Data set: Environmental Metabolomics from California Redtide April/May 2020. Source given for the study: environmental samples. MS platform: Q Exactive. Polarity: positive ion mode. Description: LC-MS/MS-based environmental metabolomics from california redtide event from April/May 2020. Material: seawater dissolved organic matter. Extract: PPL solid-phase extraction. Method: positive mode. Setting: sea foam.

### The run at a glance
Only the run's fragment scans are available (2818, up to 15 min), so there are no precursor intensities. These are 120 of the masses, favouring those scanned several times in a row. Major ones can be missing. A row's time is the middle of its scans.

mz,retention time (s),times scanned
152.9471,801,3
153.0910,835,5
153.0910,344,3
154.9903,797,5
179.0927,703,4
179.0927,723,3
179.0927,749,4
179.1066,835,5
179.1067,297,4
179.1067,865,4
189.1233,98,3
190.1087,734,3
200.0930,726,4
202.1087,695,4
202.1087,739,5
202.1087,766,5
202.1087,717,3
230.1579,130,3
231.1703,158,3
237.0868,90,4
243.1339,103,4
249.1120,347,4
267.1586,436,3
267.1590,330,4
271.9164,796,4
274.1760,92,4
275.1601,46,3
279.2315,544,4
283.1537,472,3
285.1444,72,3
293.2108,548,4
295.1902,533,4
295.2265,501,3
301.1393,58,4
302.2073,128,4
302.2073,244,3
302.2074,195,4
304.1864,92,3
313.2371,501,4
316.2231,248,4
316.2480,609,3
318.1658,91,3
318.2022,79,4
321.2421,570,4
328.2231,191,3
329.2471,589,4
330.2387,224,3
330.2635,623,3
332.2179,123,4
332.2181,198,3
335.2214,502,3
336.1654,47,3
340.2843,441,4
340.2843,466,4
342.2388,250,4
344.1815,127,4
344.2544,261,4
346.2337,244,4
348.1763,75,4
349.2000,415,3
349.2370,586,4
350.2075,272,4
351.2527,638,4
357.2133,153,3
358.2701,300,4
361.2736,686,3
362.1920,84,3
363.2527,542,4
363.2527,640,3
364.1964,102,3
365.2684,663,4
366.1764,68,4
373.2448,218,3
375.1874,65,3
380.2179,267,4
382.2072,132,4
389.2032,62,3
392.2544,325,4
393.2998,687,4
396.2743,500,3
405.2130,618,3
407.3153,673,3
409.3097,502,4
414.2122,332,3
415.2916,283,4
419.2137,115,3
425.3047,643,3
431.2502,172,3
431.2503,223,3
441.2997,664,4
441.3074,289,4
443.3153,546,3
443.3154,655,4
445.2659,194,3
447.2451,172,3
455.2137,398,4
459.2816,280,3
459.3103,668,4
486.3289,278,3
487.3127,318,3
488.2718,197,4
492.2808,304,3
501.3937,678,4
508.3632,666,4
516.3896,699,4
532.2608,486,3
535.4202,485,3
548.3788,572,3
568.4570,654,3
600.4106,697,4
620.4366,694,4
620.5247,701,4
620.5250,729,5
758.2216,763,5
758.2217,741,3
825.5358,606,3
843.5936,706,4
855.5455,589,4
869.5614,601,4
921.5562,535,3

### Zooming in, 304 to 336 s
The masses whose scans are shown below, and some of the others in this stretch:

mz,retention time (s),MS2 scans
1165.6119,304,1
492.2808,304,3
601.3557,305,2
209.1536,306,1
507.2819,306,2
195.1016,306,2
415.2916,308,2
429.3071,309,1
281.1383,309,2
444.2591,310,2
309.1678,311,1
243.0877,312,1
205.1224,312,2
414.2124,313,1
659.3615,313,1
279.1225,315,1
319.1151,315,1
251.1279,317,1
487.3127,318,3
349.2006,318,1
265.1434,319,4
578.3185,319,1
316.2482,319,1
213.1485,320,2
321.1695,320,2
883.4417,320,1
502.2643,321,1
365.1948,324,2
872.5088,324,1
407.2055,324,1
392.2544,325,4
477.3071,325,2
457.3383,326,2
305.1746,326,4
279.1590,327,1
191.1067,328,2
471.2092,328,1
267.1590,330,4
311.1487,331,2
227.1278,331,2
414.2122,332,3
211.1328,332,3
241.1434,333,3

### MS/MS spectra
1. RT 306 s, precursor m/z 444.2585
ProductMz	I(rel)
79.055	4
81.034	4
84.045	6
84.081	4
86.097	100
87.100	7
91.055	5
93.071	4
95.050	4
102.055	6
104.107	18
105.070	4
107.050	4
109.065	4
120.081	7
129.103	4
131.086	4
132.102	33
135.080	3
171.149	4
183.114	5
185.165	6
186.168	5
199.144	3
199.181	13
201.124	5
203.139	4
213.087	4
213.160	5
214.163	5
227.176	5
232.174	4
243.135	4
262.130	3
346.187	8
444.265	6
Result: By mass alone: 132.102 C6H14NO2+, 120.081 C8H10N+, 104.107 C5H14NO+, 102.055 C4H8NO2+, 86.097 C5H12N+, 84.045 C4H6NO+. Possible markers: 104.107 (choline), 86.097 (leucine or isoleucine immonium). No confident formula. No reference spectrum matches.

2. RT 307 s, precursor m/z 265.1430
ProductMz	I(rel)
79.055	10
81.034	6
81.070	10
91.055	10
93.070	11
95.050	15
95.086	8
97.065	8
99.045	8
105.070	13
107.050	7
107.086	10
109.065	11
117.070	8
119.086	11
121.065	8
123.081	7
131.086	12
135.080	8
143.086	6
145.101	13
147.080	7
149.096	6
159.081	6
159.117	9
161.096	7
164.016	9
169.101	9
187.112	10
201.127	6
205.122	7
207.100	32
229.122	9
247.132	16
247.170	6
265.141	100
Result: Neutral losses: H2O to 247.132, 2 H2O to 229.122, C2H4O2 to 205.122, C6H10O4 to 119.086. By mass alone: 159.117 C12H15+, 149.096 C10H13O+, 143.086 C11H11+, 135.080 C9H11O+, 121.065 C8H9O+, 119.086 C9H11+, 117.070 C9H9+, 109.065 C7H9O+, 107.086 C8H11+, 107.050 C7H7O+, 105.070 C8H9+, 99.045 C5H7O2+, 97.065 C6H9O+, 95.086 C7H11+, 95.050 C6H7O+, 93.070 C7H9+, 91.055 C7H7+, 81.070 C6H9+, 81.034 C5H5O+, 79.055 C6H7+. Possible markers: 91.055 (benzyl or tropylium). No confident formula. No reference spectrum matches.

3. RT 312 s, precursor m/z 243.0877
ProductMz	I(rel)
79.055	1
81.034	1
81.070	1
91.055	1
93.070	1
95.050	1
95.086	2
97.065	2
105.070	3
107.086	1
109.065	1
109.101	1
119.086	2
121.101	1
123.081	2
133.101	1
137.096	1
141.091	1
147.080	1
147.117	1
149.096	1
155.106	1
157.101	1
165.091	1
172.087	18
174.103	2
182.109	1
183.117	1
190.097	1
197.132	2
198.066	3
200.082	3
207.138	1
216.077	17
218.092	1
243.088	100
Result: [M+H]+ of C12H10N4O2, probably lumichrome, Cc1cc2nc3[nH]c(=O)[nH]c(=O)c3nc2cc1C. Estimated probability 0.74. Likely class: Pteridines and derivatives.
Annotated peaks:
- 79.055 C6H7+
- 81.034 C5H5O+
- 91.055 C7H7+
- 95.050 C6H7O+
- 105.070 C8H9+
- 119.086 C9H11+
- 147.080 C10H11O+ (C2N4O lost)
- 172.087 C10H10N3+ (C2HNO2 lost)
- 198.066 C11H8N3O+ (CH3NO lost)
- 200.082 C11H10N3O+ (HNCO lost)
- 216.077 C11H10N3O2+ (HCN lost)
- 243.088 precursor
Candidates for C12H10N4O2 [M+H]+, with the chance of each:
- 74% lumichrome, Cc1cc2nc3[nH]c(=O)[nH]c(=O)c3nc2cc1C
- 5% 8,9-dimethyl-1H-pyrimido[5,4-c]cinnoline-2,4-dione, Cc1cc2nnc3c(=O)[nH]c(=O)[nH]c3c2cc1C
- 21% not listed

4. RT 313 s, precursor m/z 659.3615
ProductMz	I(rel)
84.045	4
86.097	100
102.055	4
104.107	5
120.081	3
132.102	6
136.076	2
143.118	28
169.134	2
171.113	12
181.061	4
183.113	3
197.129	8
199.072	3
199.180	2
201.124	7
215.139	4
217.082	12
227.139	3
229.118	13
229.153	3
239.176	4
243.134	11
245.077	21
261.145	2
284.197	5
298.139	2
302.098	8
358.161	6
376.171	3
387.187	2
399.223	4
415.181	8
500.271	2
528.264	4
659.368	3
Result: By mass alone: 171.113 C8H15N2O2+, 143.118 C7H15N2O+, 132.102 C6H14NO2+, 86.097 C5H12N+. Possible markers: 86.097 (leucine or isoleucine immonium). No confident formula. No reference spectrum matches.

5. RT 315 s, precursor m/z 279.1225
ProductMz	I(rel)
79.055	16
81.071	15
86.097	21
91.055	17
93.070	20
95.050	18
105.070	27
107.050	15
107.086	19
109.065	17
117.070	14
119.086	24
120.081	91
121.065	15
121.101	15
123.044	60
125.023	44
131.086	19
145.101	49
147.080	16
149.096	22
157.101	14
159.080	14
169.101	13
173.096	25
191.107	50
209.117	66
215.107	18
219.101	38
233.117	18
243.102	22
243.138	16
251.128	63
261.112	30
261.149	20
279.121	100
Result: Neutral losses: H2O to 261.112, CO to 251.128, 2 H2O to 243.102, C2H4O2 to 219.101. By mass alone: 169.101 C13H13+, 159.080 C11H11O+, 157.101 C12H13+, 149.096 C10H13O+, 125.023 C6H5O3+, 123.044 C7H7O2+, 121.065 C8H9O+, 120.081 C8H10N+, 119.086 C9H11+, 117.070 C9H9+, 109.065 C7H9O+, 107.086 C8H11+, 107.050 C7H7O+, 105.070 C8H9+, 95.050 C6H7O+, 93.070 C7H9+, 91.055 C7H7+, 86.097 C5H12N+, 81.071 C6H9+, 79.055 C6H7+. Possible markers: 120.081 (phenylalanine immonium), 91.055 (benzyl or tropylium), 86.097 (leucine or isoleucine immonium). No confident formula. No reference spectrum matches.

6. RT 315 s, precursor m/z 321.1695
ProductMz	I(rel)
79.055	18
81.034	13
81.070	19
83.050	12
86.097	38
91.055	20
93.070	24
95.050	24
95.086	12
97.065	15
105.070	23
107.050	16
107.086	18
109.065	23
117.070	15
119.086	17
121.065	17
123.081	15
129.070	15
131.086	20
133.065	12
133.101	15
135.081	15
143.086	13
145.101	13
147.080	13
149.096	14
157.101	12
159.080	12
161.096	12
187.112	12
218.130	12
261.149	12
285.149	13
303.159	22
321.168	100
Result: Neutral losses: H2O to 303.159, 2 H2O to 285.149, C2H4O2 to 261.149. By mass alone: 157.101 C12H13+, 149.096 C10H13O+, 143.086 C11H11+, 135.081 C9H11O+, 129.070 C10H9+, 121.065 C8H9O+, 119.086 C9H11+, 117.070 C9H9+, 109.065 C7H9O+, 107.086 C8H11+, 107.050 C7H7O+, 105.070 C8H9+, 97.065 C6H9O+, 95.086 C7H11+, 95.050 C6H7O+, 93.070 C7H9+, 91.055 C7H7+, 86.097 C5H12N+, 83.050 C5H7O+, 81.070 C6H9+, 81.034 C5H5O+, 79.055 C6H7+. Possible markers: 91.055 (benzyl or tropylium), 86.097 (leucine or isoleucine immonium). No confident formula. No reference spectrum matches.

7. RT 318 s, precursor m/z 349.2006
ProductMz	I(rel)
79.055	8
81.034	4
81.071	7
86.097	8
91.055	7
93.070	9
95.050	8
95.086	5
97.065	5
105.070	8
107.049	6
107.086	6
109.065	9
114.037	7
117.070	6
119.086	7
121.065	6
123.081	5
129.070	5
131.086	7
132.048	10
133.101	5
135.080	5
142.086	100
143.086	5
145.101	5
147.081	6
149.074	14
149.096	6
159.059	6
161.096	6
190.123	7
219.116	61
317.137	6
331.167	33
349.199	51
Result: Best ion formula, uncertain: C20H29O5+.

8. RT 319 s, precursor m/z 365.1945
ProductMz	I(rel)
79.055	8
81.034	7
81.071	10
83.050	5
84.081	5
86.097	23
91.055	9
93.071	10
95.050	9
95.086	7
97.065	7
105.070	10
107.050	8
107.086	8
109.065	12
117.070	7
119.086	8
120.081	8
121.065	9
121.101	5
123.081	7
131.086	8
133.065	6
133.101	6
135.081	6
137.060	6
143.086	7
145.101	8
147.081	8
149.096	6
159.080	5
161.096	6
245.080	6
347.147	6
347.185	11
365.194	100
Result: Neutral losses: H2O to 347.185. By mass alone: 149.096 C10H13O+, 143.086 C11H11+, 137.060 C8H9O2+, 135.081 C9H11O+, 121.065 C8H9O+, 120.081 C8H10N+, 119.086 C9H11+, 117.070 C9H9+, 109.065 C7H9O+, 107.086 C8H11+, 107.050 C7H7O+, 105.070 C8H9+, 97.065 C6H9O+, 95.086 C7H11+, 95.050 C6H7O+, 93.071 C7H9+, 91.055 C7H7+, 86.097 C5H12N+, 83.050 C5H7O+, 81.071 C6H9+, 79.055 C6H7+. Possible markers: 120.081 (phenylalanine immonium), 91.055 (benzyl or tropylium), 86.097 (leucine or isoleucine immonium). No confident formula. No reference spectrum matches.

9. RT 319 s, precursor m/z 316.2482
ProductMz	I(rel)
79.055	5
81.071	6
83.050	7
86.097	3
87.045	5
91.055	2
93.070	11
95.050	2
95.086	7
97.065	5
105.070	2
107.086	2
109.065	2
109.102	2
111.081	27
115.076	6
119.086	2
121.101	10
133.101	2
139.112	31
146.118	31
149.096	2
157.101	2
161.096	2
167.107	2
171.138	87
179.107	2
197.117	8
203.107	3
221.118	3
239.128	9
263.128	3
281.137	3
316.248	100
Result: Best ion formula, uncertain: C17H34NO4+. Estimated probability 0.86.
Annotated peaks:
- 79.055 C6H7+
- 81.071 C6H9+
- 83.050 C5H7O+
- 87.045 C4H7O2+
- 93.070 C7H9+
- 95.086 C7H11+
- 97.065 C6H9O+
- 111.081 C7H11O+
- 115.076 C6H11O2+
- 139.112 C9H15O+
- 146.118 C7H16NO2+
- 171.138 C10H19O2+
- 316.248 precursor

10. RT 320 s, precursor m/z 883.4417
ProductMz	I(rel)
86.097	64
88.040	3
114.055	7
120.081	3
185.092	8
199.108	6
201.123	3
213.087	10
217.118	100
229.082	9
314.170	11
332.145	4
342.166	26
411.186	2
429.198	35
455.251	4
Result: By mass alone: 114.055 C5H8NO2+, 86.097 C5H12N+. Possible markers: 86.097 (leucine or isoleucine immonium). No confident formula. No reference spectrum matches.

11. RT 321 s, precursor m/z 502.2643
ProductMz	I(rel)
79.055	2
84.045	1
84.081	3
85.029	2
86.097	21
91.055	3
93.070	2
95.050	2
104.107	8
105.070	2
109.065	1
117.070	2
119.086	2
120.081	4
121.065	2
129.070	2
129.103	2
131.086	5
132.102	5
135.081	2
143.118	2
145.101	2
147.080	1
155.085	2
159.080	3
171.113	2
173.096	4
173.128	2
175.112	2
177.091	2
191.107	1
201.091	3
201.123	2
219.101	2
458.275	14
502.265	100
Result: Ion C23H35F3N5O4+; neutral C23H34F3N5O4, RDBE 8; structure open.
Annotated peaks:
- 84.045 C4H6NO+
- 84.081 C5H10N+
- 85.029 C4H5O2+
- 86.097 C5H12N+
- 104.107 C5H14NO+
- 117.070 C9H9+
- 119.086 C9H11+
- 120.081 C8H10N+
- 121.065 C8H9O+
- 129.070 C10H9+
- 129.103 C6H13N2O+
- 132.102 C6H14NO2+
- 135.081 C9H11O+
- 143.118 C7H15N2O+
- 147.080 C10H11O+
- 155.085 C12H11+
- 159.080 C11H11O+
- 171.113 C8H15N2O2+
- 173.096 C12H13O+
- 173.128 C8H17N2O2+
- 175.112 C12H15O+
- 177.091 C11H13O2+
- 191.107 C12H15O2+
- 201.091 C13H13O2+
- 201.123 C9H17N2O3+
- 219.101 C13H15O3+
- 458.275 C22H35F3N5O2+ (CO2 lost)
- 502.265 precursor

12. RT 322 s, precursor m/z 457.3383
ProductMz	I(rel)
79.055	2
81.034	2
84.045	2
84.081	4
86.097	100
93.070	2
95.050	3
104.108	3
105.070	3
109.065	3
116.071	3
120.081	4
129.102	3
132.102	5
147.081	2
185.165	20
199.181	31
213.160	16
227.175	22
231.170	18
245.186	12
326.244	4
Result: Ion C23H45N4O5+, likely [M+H]+ of C23H44N4O5; structure open. Estimated probability 0.95.
Annotated peaks:
- 86.097 C5H12N+
- 120.081 C8H10N+
- 132.102 C6H14NO2+
- 185.165 C10H21N2O+
- 199.181 C11H23N2O+
- 213.160 C11H21N2O2+
- 227.175 C12H23N2O2+
- 231.170 C11H23N2O3+
- 245.186 C12H25N2O3+

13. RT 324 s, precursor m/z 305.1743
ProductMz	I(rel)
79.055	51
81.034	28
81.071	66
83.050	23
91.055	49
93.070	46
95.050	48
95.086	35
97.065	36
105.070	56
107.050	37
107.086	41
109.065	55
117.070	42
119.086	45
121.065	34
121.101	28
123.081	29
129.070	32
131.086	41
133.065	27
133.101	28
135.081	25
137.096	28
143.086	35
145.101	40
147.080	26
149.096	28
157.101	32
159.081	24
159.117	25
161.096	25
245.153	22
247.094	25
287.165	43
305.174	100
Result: Ion formula C18H25O4+; adduct and structure open. Estimated probability 1.00.
Annotated peaks:
- 79.055 C6H7+
- 81.034 C5H5O+
- 81.071 C6H9+
- 83.050 C5H7O+
- 91.055 C7H7+
- 93.070 C7H9+
- 95.050 C6H7O+
- 95.086 C7H11+
- 97.065 C6H9O+
- 105.070 C8H9+
- 107.050 C7H7O+
- 107.086 C8H11+
- 109.065 C7H9O+
- 117.070 C9H9+
- 119.086 C9H11+
- 121.065 C8H9O+
- 129.070 C10H9+
- 133.065 C9H9O+
- 135.081 C9H11O+
- 137.096 C9H13O+
- 143.086 C11H11+
- 147.080 C10H11O+
- 149.096 C10H13O+
- 157.101 C12H13+
- 159.081 C11H11O+
- 159.117 C12H15+
- 161.096 C11H13O+
- 245.153 C16H21O2+ (C2H4O2 lost)
- 287.165 C18H23O3+ (H2O lost)
- 305.174 precursor

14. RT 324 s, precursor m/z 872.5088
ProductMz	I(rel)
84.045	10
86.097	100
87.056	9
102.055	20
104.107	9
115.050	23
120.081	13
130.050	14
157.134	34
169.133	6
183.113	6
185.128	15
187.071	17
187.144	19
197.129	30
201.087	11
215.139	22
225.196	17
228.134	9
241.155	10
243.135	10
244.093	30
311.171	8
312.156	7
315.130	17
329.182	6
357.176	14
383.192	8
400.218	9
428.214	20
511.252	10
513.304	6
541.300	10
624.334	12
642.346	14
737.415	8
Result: By mass alone: 157.134 C8H17N2O+, 130.050 C5H8NO3+, 120.081 C8H10N+, 115.050 C4H7N2O2+, 104.107 C5H14NO+, 102.055 C4H8NO2+, 87.056 C3H7N2O+, 86.097 C5H12N+, 84.045 C4H6NO+. Possible markers: 86.097 (leucine or isoleucine immonium). No confident formula. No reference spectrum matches.

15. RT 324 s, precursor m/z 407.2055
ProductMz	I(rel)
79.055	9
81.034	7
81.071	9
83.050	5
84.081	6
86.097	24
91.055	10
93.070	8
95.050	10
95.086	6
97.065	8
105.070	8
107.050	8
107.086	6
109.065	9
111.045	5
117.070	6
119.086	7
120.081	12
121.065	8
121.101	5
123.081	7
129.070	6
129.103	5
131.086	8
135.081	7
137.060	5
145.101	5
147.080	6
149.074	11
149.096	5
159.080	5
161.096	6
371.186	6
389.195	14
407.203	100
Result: Neutral losses: H2O to 389.195. Formula candidates: C21H26F3N4O+ 0.72. The first would be C21H25F3N4O as [M+H]+. Assuming C21H26F3N4O+: assigned product ions: 389.195 C21H24F3N4+, 161.096 C11H13O+, 159.080 C11H11O+, 149.096 C10H13O+, 147.080 C10H11O+, 135.081 C9H11O+, 129.103 C6H13N2O+, 129.070 C10H9+, 121.065 C8H9O+, 120.081 C8H10N+, 119.086 C9H11+, 117.070 C9H9+, 109.065 C7H9O+, 107.050 C7H7O+, 97.065 C6H9O+, 95.086 C7H11+, 95.050 C6H7O+, 86.097 C5H12N+, 84.081 C5H10N+, 83.050 C5H7O+, 81.071 C6H9+, 81.034 C5H5O+. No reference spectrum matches.

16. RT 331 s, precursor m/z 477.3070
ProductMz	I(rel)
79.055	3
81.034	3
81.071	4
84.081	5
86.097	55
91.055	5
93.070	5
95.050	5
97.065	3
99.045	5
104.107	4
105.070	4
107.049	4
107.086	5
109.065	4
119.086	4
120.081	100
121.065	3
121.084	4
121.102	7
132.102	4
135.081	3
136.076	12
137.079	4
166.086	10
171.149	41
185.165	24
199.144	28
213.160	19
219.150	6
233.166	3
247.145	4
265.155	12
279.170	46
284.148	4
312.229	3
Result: Ion C25H41N4O5+, likely [M+H]+ of C25H40N4O5; structure open. Estimated probability 0.97. Likely class: Polypeptides.
Annotated peaks:
- 84.081 C5H10N+
- 86.097 C5H12N+
- 91.055 C7H7+
- 93.070 C7H9+
- 95.050 C6H7O+
- 99.045 C5H7O2+
- 107.086 C8H11+
- 109.065 C7H9O+
- 120.081 C8H10N+
- 132.102 C6H14NO2+
- 136.076 C8H10NO+
- 166.086 C9H12NO2+
- 171.149 C9H19N2O+
- 185.165 C10H21N2O+
- 199.144 C10H19N2O2+
- 213.160 C11H21N2O2+
- 219.150 C13H19N2O+
- 247.145 C14H19N2O2+
- 265.155 C14H21N2O3+
- 279.170 C15H23N2O3+

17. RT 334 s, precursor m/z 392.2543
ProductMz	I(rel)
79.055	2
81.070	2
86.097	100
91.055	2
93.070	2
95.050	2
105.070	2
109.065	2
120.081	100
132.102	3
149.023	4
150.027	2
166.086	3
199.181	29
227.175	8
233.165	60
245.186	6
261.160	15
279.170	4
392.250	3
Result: [M+H]+ of C21H33N3O4; a weak lead is Phe-Leu-Ile, CCC(C)C(NC(=O)C(CC(C)C)NC(=O)C(N)Cc1ccccc1)C(=O)O or something close to it. Estimated probability 0.52. Likely class: Polypeptides.
Annotated peaks:
- 86.097 C5H12N+
- 120.081 C8H10N+
- 149.023 C8H5O3+
- 199.181 C11H23N2O+
- 227.175 C12H23N2O2+
- 233.165 C14H21N2O+
- 245.186 C12H25N2O3+
- 261.160 C15H21N2O2+
- 392.250 precursor

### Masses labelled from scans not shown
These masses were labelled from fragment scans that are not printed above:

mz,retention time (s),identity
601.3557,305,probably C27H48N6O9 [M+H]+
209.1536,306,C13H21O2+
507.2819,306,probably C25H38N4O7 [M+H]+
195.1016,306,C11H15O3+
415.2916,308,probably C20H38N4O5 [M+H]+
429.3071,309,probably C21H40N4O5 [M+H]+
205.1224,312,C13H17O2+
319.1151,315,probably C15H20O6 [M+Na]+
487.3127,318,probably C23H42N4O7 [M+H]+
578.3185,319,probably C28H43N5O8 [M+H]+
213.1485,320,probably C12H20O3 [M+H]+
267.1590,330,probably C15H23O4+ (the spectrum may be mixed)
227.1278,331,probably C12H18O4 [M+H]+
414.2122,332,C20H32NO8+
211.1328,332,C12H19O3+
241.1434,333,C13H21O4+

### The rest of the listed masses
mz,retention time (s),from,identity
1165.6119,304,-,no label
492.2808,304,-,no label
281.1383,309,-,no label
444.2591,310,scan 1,no label
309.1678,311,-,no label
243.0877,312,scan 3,"likely lumichrome, C12H10N4O2 [M+H]+"
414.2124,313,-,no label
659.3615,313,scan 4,no label
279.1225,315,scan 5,no label
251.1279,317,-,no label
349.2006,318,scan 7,tentatively C20H29O5+
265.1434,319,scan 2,no label
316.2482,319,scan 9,tentatively C17H34NO4+
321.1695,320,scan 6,no label
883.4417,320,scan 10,no label
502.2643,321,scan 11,C23H35F3N5O4+
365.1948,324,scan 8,no label
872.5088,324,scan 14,no label
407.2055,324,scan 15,no label
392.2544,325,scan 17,"tentatively Phe-Leu-Ile or an isomer, C21H33N3O4 [M+H]+"
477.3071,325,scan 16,probably C25H40N4O5 [M+H]+
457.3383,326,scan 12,probably C23H44N4O5 [M+H]+
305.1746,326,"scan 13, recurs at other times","C18H25O4+ (perhaps background, or a peak's tail)"
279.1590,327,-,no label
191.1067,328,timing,probably [M+H-2H2O]+ of the molecule that gives 227.1278 (C12H18O4)
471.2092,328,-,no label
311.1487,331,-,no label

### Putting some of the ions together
- At 331 s, 2 masses probably come from one molecule, C12H18O4: 227.1278 [M+H]+ and 191.1067 [M+H-2H2O]+.